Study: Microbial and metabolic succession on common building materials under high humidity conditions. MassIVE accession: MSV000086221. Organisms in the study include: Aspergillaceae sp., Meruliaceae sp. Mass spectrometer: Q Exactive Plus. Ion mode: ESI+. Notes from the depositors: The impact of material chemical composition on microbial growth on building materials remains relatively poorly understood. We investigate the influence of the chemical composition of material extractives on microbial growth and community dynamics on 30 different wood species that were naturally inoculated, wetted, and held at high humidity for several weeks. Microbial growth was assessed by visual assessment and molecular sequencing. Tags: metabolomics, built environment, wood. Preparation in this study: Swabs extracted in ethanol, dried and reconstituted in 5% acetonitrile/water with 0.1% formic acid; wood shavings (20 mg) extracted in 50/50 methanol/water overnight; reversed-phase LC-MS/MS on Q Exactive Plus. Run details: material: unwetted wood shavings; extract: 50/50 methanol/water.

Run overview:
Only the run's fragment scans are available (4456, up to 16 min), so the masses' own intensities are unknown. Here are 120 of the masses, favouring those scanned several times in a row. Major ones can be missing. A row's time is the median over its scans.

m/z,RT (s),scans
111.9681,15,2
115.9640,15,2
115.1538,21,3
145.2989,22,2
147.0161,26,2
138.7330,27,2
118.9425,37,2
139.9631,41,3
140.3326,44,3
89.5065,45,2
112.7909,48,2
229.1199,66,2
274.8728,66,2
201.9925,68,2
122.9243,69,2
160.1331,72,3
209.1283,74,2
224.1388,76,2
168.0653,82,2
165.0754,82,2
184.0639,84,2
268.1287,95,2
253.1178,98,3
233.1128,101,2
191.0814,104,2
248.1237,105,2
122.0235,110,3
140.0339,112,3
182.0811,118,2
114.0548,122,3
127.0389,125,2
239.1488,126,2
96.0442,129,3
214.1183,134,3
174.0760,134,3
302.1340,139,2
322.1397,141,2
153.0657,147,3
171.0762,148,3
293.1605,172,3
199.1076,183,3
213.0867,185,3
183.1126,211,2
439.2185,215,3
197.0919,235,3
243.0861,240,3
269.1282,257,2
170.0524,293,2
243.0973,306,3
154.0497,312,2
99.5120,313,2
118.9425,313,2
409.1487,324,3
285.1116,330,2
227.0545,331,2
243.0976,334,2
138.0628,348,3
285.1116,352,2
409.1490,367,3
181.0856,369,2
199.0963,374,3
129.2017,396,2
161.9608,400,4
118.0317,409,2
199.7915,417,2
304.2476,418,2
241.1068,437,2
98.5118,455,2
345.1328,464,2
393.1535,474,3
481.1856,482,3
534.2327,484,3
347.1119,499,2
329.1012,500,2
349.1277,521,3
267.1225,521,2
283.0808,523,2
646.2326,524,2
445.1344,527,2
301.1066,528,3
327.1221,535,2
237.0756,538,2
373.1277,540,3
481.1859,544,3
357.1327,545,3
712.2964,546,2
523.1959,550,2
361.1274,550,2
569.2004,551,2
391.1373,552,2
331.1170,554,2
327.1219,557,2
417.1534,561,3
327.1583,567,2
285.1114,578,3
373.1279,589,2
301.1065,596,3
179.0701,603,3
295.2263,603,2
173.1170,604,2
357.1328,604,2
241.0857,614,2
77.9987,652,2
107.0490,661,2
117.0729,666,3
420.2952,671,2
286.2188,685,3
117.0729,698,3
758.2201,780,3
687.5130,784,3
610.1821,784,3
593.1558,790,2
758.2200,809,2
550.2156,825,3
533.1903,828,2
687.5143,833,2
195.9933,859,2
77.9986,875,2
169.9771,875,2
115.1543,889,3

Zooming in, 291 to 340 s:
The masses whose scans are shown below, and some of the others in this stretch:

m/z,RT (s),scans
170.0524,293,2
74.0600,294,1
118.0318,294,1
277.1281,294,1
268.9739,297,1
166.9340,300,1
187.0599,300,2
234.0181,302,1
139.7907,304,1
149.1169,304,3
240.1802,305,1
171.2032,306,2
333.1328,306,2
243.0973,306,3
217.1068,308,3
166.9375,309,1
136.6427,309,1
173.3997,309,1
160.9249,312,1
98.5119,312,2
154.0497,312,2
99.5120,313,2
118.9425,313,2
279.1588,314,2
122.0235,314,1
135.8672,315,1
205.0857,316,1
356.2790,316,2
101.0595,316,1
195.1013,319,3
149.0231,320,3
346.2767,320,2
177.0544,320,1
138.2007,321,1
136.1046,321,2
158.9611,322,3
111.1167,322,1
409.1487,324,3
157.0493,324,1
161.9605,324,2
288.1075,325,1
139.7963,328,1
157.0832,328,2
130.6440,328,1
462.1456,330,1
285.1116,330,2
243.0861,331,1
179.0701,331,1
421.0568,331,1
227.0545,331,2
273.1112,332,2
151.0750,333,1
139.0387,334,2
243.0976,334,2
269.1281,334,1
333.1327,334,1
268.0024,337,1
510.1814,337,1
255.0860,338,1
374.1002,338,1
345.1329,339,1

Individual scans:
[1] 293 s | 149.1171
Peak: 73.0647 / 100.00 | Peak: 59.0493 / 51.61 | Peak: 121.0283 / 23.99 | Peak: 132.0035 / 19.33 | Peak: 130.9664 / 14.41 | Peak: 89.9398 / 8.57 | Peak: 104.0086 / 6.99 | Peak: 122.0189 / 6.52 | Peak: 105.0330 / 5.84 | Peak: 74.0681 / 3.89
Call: C7H17O3+; most likely C7H16O3 as [M+H]+. No structure assigned. Class: Organooxygen compounds.
Peak assignments:
  m/z 59.0493 C3H7O+ (C4H10O2 lost)
  m/z 73.0647 C4H9O+ (C3H8O2 lost)

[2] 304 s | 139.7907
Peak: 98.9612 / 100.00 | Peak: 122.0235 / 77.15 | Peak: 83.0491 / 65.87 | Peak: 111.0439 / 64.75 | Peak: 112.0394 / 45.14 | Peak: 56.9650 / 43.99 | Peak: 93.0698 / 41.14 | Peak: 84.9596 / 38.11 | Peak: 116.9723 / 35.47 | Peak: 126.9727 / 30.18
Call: Formula: undetermined. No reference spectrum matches.

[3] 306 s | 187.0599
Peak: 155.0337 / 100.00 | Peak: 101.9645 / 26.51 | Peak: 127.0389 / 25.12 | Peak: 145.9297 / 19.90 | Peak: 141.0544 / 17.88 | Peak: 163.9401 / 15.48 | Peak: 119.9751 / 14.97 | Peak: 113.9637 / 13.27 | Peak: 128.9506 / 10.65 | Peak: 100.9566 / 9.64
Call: C8H11O5+; most likely C8H10O5 as [M+H]+. No structure assigned.
Possible structures for C8H10O5 [M+H]+ (probability):
  methyl 2-(3-methoxy-5-oxo-2H-furan-2-yl)acetate, COC(=O)CC1OC(=O)C=C1OC, p=0.32
  methyl 5-hydroxy-4,5-dimethyl-2-oxofuran-3-carboxylate, COC(=O)C1=C(C)C(C)(O)OC1=O, p=0.04
  other, p=0.64
Peak assignments:
  m/z 127.0389 C6H7O3+ (C2H4O2 lost)
  m/z 141.0544 C7H9O3+ (CH2O2 lost)
  m/z 155.0337 C7H7O4+ (CH4O lost)

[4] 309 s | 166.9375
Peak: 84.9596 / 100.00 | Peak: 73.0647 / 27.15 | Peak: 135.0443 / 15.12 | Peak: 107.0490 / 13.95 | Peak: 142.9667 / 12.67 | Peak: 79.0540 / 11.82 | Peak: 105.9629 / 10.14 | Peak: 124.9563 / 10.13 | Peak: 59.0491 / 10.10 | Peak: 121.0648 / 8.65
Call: Formula: undetermined. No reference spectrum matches.

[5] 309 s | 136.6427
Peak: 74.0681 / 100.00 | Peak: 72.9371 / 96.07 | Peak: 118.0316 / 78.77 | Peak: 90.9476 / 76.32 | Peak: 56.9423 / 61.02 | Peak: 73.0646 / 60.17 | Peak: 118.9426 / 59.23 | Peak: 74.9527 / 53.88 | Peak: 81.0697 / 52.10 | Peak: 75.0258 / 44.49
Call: Formula: undetermined. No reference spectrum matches.

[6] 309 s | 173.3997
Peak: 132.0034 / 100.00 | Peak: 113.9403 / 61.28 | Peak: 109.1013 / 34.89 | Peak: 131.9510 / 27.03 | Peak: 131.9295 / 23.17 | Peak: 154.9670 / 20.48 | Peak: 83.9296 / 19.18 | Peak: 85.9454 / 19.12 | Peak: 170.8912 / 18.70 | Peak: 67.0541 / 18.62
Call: Formula: undetermined. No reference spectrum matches.

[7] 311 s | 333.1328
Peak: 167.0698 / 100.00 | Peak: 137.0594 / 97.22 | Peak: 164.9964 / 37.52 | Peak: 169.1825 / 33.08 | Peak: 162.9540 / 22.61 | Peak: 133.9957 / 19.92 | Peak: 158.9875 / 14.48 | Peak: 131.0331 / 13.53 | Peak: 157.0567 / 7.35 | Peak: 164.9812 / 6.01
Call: Ion formula C18H21O6+; adduct and structure open. This scan alone may not settle the call.
Peak assignments:
  m/z 131.0331 C5H7O4+
  m/z 137.0594 C8H9O2+
  m/z 167.0698 C9H11O3+

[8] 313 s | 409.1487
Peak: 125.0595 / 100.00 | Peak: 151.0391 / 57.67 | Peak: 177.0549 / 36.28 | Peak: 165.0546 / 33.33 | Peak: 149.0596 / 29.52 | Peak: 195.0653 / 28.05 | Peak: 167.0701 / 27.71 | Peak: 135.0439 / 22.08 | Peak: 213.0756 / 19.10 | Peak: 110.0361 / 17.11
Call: C20H25O9+; most likely C20H24O9 as [M+H]+. No structure assigned.
Possible structures for C20H24O9 [M+H]+ (probability):
  COc1cc(C(=O)C(CO)Oc2ccc(C(O)C(O)CO)cc2OC)ccc1O (in silico), p=0.08
  COc1cc(C(O)C(CO)Oc2c(OC)cc(C(=O)CO)cc2OC)ccc1O, p=0.03
  other, p=0.89
Peak assignments:
  m/z 110.0361 C6H6O2+•
  m/z 125.0595 C7H9O2+
  m/z 135.0439 C8H7O2+
  m/z 149.0596 C9H9O2+
  m/z 151.0391 C8H7O3+
  m/z 165.0546 C9H9O3+
  m/z 167.0701 C9H11O3+
  m/z 177.0549 C10H9O3+
  m/z 195.0653 C10H11O4+
  m/z 213.0756 C10H13O5+

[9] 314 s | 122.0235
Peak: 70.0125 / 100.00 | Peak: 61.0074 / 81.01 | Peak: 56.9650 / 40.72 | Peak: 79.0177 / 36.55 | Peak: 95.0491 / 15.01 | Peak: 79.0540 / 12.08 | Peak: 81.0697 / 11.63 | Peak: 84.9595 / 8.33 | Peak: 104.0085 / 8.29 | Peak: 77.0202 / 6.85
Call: Ion formula C6H4NO2+; adduct and structure open. Much of the strong signal is not assigned to this ion.

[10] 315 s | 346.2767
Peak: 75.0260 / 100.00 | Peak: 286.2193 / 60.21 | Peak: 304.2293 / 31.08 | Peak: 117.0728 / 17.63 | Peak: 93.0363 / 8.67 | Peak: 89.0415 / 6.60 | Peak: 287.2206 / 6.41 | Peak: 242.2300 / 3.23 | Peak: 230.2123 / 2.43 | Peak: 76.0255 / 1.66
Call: Precursor loses C3H6 to 304.2293. Candidate ion formulas, none certain: C19H40NO2S+ 0.21. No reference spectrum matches.

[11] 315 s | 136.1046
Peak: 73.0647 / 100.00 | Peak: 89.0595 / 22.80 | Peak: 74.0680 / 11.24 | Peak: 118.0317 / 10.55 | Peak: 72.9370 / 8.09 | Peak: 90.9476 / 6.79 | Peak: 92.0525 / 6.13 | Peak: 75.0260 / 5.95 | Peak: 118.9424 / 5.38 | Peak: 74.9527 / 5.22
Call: [M+H]+ of C6H14O3, probably 2-(2-Ethoxyethoxy)ethanol, CCOCCOCCO. Class: Organooxygen compounds. The selected precursor is its M+1 isotope peak.

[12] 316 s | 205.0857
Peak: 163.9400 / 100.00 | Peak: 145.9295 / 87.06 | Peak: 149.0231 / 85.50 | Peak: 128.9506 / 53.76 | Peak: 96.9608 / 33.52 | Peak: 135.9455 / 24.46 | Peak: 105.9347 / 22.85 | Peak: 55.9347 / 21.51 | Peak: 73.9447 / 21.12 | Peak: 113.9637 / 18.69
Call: Best ion formula, uncertain: C12H13O3+. Much of the strong signal is not assigned to this ion.

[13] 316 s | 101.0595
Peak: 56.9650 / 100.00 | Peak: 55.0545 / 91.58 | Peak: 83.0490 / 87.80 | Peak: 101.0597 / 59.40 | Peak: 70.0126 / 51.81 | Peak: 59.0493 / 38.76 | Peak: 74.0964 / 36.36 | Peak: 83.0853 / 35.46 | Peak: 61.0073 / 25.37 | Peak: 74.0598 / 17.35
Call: C5H9O2+; most likely C5H8O2 as [M+H]+. No structure assigned.

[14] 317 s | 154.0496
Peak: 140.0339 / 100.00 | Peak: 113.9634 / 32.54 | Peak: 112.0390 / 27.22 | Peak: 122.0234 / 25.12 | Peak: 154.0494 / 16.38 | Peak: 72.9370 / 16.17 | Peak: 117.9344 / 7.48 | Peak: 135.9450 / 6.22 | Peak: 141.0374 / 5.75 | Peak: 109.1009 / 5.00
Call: C7H8NO3+; most likely C7H7NO3 as [M+H]+. No structure assigned.
Peak assignments:
  m/z 112.0390 C5H6NO2+ (C2H2O lost)
  m/z 122.0234 C6H4NO2+ (CH4O lost)
  m/z 140.0339 C6H6NO3+ (CH2 lost)
  m/z 154.0494 C7H8NO3+ (precursor)

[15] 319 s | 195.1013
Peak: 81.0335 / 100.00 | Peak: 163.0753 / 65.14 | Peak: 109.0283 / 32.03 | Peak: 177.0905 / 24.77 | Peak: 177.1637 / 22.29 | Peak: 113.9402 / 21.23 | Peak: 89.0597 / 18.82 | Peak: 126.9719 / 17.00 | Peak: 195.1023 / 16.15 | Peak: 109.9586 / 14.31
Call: C11H15O3+; most likely C11H14O3 as [M+H]+. No structure assigned.
Peak assignments:
  m/z 81.0335 C5H5O+
  m/z 109.0283 C6H5O2+ (C5H10O lost)
  m/z 163.0753 C10H11O2+ (CH4O lost)
  m/z 177.0905 C11H13O2+ (H2O lost)
  m/z 195.1023 C11H15O3+ (precursor)

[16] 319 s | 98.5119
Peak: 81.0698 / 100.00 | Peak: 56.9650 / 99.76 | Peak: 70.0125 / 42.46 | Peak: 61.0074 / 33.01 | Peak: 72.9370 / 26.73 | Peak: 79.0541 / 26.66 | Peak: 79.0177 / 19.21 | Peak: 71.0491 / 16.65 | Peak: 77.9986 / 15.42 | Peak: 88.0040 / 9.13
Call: Formula: undetermined. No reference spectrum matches.

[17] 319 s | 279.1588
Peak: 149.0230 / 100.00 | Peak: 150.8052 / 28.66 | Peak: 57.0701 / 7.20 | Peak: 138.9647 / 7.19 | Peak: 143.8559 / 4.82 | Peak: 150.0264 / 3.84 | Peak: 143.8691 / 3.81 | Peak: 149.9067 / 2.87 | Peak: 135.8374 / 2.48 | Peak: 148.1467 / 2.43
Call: C16H23O4+; most likely C16H22O4 as [M+H]+. No structure assigned. Class: Benzene and substituted derivatives.
Possible structures for C16H22O4 [M+H]+ (probability):
  Dibutyl phthalate, CCCCOC(=O)c1ccccc1C(=O)OCCCC, p=0.44
  Diisobutyl phthalate, CC(C)COC(=O)c1ccccc1C(=O)OCC(C)C, p=0.09
  MEHP, CCCCC(CC)COC(=O)c1ccccc1C(=O)O, p=0.04
  Octyl hydrogen phthalate, CCCCCCCCOC(=O)c1ccccc1C(=O)O, p=0.04
  other, p=0.39
Peak assignments:
  m/z 57.0701 C4H9+
  m/z 149.0230 C8H5O3+

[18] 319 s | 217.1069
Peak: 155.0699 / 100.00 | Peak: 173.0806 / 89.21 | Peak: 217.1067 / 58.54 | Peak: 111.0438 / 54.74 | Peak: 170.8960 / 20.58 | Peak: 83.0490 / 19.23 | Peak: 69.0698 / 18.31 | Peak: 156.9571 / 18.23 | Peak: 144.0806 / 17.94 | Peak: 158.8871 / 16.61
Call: [M+H]+ of C10H16O5; a weak lead is Lactone G (AA-DEG), O=C1CCCCC(=O)OCCOCCO1 or something close to it.
Possible structures (probability):
  Lactone G (AA-DEG), O=C1CCCCC(=O)OCCOCCO1 as [M+H]+, p=0.45
  bis(2-hydroxyethyl) hexanedioate, O=C(CCCCC(=O)OCCO)OCCO as [M+H-H2O]+, p=0.07
  6-[2-(2-hydroxyethoxy)ethoxy]-6-oxohexanoic acid, O=C(O)CCCCC(=O)OCCOCCO as [M+H-H2O]+, p=0.06
  other, p=0.42
Peak assignments:
  m/z 69.0698 C5H9+
  m/z 83.0490 C5H7O+
  m/z 111.0438 C6H7O2+
  m/z 155.0699 C8H11O3+ (C2H6O2 lost)
  m/z 173.0806 C8H13O4+ (C2H4O lost)
  m/z 217.1067 C10H17O5+ (precursor)

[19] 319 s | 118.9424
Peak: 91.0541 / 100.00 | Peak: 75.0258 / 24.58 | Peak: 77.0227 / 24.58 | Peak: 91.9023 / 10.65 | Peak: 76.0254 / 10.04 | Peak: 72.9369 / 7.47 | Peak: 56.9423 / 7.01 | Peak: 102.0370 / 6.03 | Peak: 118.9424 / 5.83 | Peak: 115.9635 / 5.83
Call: Formula: undetermined. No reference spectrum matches.

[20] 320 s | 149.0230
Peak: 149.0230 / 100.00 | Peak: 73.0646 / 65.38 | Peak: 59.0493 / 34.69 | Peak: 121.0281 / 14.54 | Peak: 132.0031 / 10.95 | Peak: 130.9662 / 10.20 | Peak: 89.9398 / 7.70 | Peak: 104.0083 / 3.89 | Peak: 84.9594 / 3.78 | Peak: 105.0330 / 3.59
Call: Best ion formula, uncertain: C8H5O3+. This ion alone may not settle the call.

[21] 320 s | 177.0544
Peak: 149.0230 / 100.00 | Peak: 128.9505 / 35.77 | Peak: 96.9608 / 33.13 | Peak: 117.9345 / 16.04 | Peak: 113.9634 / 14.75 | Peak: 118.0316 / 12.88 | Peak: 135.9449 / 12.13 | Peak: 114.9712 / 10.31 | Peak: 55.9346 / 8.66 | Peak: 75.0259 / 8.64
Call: Likely Monoethyl phthalate, CCOC(=O)c1ccccc1C(=O)O or a close isomer (C10H10O4, [M+H-H2O]+). Much of the strong signal is not assigned to this ion.

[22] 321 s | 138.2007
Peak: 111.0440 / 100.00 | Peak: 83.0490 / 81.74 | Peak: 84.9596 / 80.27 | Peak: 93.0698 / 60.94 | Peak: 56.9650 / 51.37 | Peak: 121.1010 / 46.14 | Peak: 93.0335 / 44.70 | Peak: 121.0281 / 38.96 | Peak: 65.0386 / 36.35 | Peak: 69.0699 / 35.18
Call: Formula: undetermined. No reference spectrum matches.

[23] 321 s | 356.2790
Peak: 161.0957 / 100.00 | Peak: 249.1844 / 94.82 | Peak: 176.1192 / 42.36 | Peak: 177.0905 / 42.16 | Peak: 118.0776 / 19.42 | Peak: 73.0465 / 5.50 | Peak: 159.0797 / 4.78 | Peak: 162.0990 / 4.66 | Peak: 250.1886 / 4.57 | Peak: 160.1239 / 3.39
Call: [M+NH4]+ of C20H34O4; best candidate, uncertain: 1,4-bis(2-tert-butylperoxypropan-2-yl)benzene, CC(C)(C)OOC(C)(C)c1ccc(C(C)(C)OOC(C)(C)C)cc1.
Possible structures for C20H34O4 [M+NH4]+ (probability):
  1,4-bis(2-tert-butylperoxypropan-2-yl)benzene, CC(C)(C)OOC(C)(C)c1ccc(C(C)(C)OOC(C)(C)C)cc1, p=0.57
  other, p=0.43
Peak assignments:
  m/z 118.0776 C9H10+•
  m/z 159.0797 C11H11O+
  m/z 161.0957 C11H13O+
  m/z 176.1192 C12H16O+•
  m/z 177.0905 C11H13O2+

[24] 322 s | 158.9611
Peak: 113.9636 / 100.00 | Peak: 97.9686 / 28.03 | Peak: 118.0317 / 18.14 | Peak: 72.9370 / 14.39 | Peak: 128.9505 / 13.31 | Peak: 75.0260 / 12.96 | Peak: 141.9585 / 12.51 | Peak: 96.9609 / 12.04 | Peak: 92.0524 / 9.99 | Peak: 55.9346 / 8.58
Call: Likely inorganic or metal-containing ion.

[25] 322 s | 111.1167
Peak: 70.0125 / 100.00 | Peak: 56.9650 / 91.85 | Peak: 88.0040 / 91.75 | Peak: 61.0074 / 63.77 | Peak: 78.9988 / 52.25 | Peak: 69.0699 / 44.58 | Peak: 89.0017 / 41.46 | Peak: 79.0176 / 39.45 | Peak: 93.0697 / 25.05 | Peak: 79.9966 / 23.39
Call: Best ion formula, uncertain: C8H15+. May be an in-source fragment. Much of the strong signal is not assigned to this ion.

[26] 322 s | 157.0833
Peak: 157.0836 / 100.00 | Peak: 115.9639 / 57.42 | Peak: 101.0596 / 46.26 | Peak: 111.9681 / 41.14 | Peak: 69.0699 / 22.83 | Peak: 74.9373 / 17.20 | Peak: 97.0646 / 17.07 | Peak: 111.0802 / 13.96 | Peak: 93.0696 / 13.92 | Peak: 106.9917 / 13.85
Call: Best ion formula, uncertain: C6H14NaO3+. This ion alone may not settle the call.

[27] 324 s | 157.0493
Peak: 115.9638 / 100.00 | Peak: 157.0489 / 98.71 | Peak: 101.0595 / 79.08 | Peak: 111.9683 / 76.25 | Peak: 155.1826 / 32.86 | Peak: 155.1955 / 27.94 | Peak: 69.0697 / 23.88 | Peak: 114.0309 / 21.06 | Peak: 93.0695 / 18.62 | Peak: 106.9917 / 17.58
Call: Ion formula C7H9O4+; adduct and structure open. This ion alone may not settle the call.

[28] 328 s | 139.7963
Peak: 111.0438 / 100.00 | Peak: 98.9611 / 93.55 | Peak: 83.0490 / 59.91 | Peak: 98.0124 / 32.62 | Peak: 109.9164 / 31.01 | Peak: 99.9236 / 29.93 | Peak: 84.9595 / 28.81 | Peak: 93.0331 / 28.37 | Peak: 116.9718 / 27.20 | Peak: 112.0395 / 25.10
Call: Formula: undetermined. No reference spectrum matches.

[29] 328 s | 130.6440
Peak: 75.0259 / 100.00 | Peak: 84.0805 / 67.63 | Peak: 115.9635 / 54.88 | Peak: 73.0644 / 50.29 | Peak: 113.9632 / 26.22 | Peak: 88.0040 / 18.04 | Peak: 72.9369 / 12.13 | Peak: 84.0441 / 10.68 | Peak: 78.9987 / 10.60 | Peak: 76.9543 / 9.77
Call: Formula: undetermined. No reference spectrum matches.

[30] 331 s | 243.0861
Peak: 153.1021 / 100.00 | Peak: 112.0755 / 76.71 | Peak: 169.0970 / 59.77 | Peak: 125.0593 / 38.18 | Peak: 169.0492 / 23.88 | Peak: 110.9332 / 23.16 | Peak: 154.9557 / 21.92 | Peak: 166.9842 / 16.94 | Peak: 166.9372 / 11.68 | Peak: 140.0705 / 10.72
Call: Ion formula C11H15O6+; adduct and structure open. This scan alone may not settle the call. Much of the strong signal is not assigned to this ion.

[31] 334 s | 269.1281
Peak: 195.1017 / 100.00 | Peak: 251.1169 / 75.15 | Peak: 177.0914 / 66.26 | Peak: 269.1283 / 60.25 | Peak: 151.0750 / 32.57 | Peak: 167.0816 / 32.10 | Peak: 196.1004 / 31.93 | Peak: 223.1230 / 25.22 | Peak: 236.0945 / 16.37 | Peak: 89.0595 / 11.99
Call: Precursor loses H2O to 251.1169, CH2O2 to 223.1230. Formula: undetermined. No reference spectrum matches.

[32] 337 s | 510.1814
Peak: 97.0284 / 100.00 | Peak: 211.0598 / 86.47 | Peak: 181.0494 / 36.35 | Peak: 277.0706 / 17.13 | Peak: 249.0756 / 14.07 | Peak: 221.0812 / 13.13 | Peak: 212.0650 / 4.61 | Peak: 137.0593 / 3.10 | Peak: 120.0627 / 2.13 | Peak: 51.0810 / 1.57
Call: [M+NH4]+ of C20H28O14; a weak lead is COc1cc(C(=O)OCC2(O)COC(OCC3OC(O)C(O)C(O)C3O)C2O)cc(OC)c1O or something close to it. Class: Tannins.
Possible structures for C20H28O14 [M+NH4]+ (probability):
  COc1cc(C(=O)OCC2(O)COC(OCC3OC(O)C(O)C(O)C3O)C2O)cc(OC)c1O, p=0.41
  other, p=0.59
Peak assignments:
  m/z 97.0284 C5H5O2+
  m/z 181.0494 C9H9O4+
  m/z 211.0598 C10H11O5+
  m/z 221.0812 C12H13O4+
  m/z 249.0756 C13H13O5+
  m/z 277.0706 C14H13O6+

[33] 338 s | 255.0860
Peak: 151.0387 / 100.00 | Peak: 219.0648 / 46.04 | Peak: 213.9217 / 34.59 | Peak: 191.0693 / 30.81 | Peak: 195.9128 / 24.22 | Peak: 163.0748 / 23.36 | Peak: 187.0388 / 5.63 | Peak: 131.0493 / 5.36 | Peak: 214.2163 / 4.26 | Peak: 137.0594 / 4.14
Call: C12H15O6+; most likely C12H14O6 as [M+H]+. No structure assigned. Class: Organooxygen compounds.
Peak assignments:
  m/z 131.0493 C9H7O+
  m/z 137.0594 C8H9O2+
  m/z 151.0387 C8H7O3+
  m/z 163.0748 C10H11O2+ (C2H4O4 lost)
  m/z 187.0388 C11H7O3+
  m/z 191.0693 C11H11O3+ (CH2O2 + H2O lost)
  m/z 219.0648 C12H11O4+ (2 H2O lost)

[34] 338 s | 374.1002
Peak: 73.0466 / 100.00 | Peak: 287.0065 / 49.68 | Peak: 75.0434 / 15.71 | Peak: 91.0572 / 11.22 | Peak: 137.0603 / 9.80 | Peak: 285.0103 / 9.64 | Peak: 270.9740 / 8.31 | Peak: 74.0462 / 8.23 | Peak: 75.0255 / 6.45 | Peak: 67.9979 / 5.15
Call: Likely metal adduct ion.

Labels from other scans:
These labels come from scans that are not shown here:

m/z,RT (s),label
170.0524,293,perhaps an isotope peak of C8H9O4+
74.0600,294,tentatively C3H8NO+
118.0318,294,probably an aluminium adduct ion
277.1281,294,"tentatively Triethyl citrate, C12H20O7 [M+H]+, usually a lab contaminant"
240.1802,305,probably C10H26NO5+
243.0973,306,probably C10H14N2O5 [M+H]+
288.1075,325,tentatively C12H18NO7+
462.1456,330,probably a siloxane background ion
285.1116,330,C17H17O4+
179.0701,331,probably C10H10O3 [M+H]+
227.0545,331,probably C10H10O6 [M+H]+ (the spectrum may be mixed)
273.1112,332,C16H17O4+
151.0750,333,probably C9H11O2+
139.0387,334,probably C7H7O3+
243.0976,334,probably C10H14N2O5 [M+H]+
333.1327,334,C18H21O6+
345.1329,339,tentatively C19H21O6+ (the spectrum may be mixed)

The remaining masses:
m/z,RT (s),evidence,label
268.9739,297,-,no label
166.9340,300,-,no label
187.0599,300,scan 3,probably C8H10O5 [M+H]+
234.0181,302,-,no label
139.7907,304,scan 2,no label
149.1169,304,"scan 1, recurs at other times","probably C7H16O3 [M+H]+ (perhaps background, or a peak's tail)"
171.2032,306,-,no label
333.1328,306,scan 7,probably C18H21O6+
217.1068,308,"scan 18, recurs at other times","tentatively Lactone G (AA-DEG) or an isomer, C10H16O5 [M+H]+, usually a lab contaminant (perhaps background, or a peak's tail)"
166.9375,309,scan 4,no label
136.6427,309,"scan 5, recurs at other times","no label (perhaps background, or a peak's tail)"
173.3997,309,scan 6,no label
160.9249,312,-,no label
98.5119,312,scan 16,no label
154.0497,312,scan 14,probably C7H7NO3 [M+H]+
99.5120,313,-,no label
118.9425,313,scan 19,no label
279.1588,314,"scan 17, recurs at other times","probably C16H22O4 [M+H]+ (perhaps background, or a peak's tail)"
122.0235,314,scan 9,probably C6H4NO2+ (the spectrum may be mixed)
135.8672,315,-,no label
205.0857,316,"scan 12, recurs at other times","tentatively C12H13O3+ (the spectrum may be mixed) (perhaps background, or a peak's tail)"
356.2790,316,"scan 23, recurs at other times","tentatively 1,4-bis(2-tert-butylperoxypropan-2-yl)benzene, C20H34O4 [M+NH4]+, usually a lab contaminant (perhaps background, or a peak's tail)"
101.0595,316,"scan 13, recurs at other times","probably C5H8O2 [M+H]+ (perhaps background, or a peak's tail)"
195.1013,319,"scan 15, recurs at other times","probably C11H14O3 [M+H]+ (perhaps background, or a peak's tail)"
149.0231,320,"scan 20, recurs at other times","tentatively C8H5O3+ (perhaps background, or a peak's tail)"
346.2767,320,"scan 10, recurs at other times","no label (perhaps background, or a peak's tail)"
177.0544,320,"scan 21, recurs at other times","likely Monoethyl phthalate or an isomer, C10H10O4 [M+H-H2O]+ (the spectrum may be mixed), usually a lab contaminant (perhaps background, or a peak's tail)"
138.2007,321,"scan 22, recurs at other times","no label (perhaps background, or a peak's tail)"
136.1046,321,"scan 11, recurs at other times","perhaps an isotope peak of C6H15O3+ (perhaps background, or a peak's tail)"
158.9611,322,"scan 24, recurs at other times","probably an inorganic or metal-containing ion (perhaps background, or a peak's tail)"
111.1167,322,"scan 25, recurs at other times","tentatively C8H15+ (the spectrum may be mixed) (perhaps background, or a peak's tail)"
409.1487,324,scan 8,probably C20H24O9 [M+H]+
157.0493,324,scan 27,probably C7H9O4+
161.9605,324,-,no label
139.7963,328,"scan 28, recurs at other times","no label (perhaps background, or a peak's tail)"
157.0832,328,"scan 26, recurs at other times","tentatively C6H14NaO3+ (perhaps background, or a peak's tail)"
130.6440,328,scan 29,no label
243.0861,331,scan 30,probably C11H15O6+ (the spectrum may be mixed)
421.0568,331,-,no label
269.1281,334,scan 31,no label
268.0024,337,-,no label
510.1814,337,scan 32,"tentatively COc1cc(C(=O)OCC2(O)COC(OCC3OC(O)C(O)C(O)C3O)C2O)cc(OC)c1O or an isomer, C20H28O14 [M+NH4]+"
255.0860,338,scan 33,probably C12H14O6 [M+H]+
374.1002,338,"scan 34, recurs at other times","probably a metal adduct ion (perhaps background, or a peak's tail)"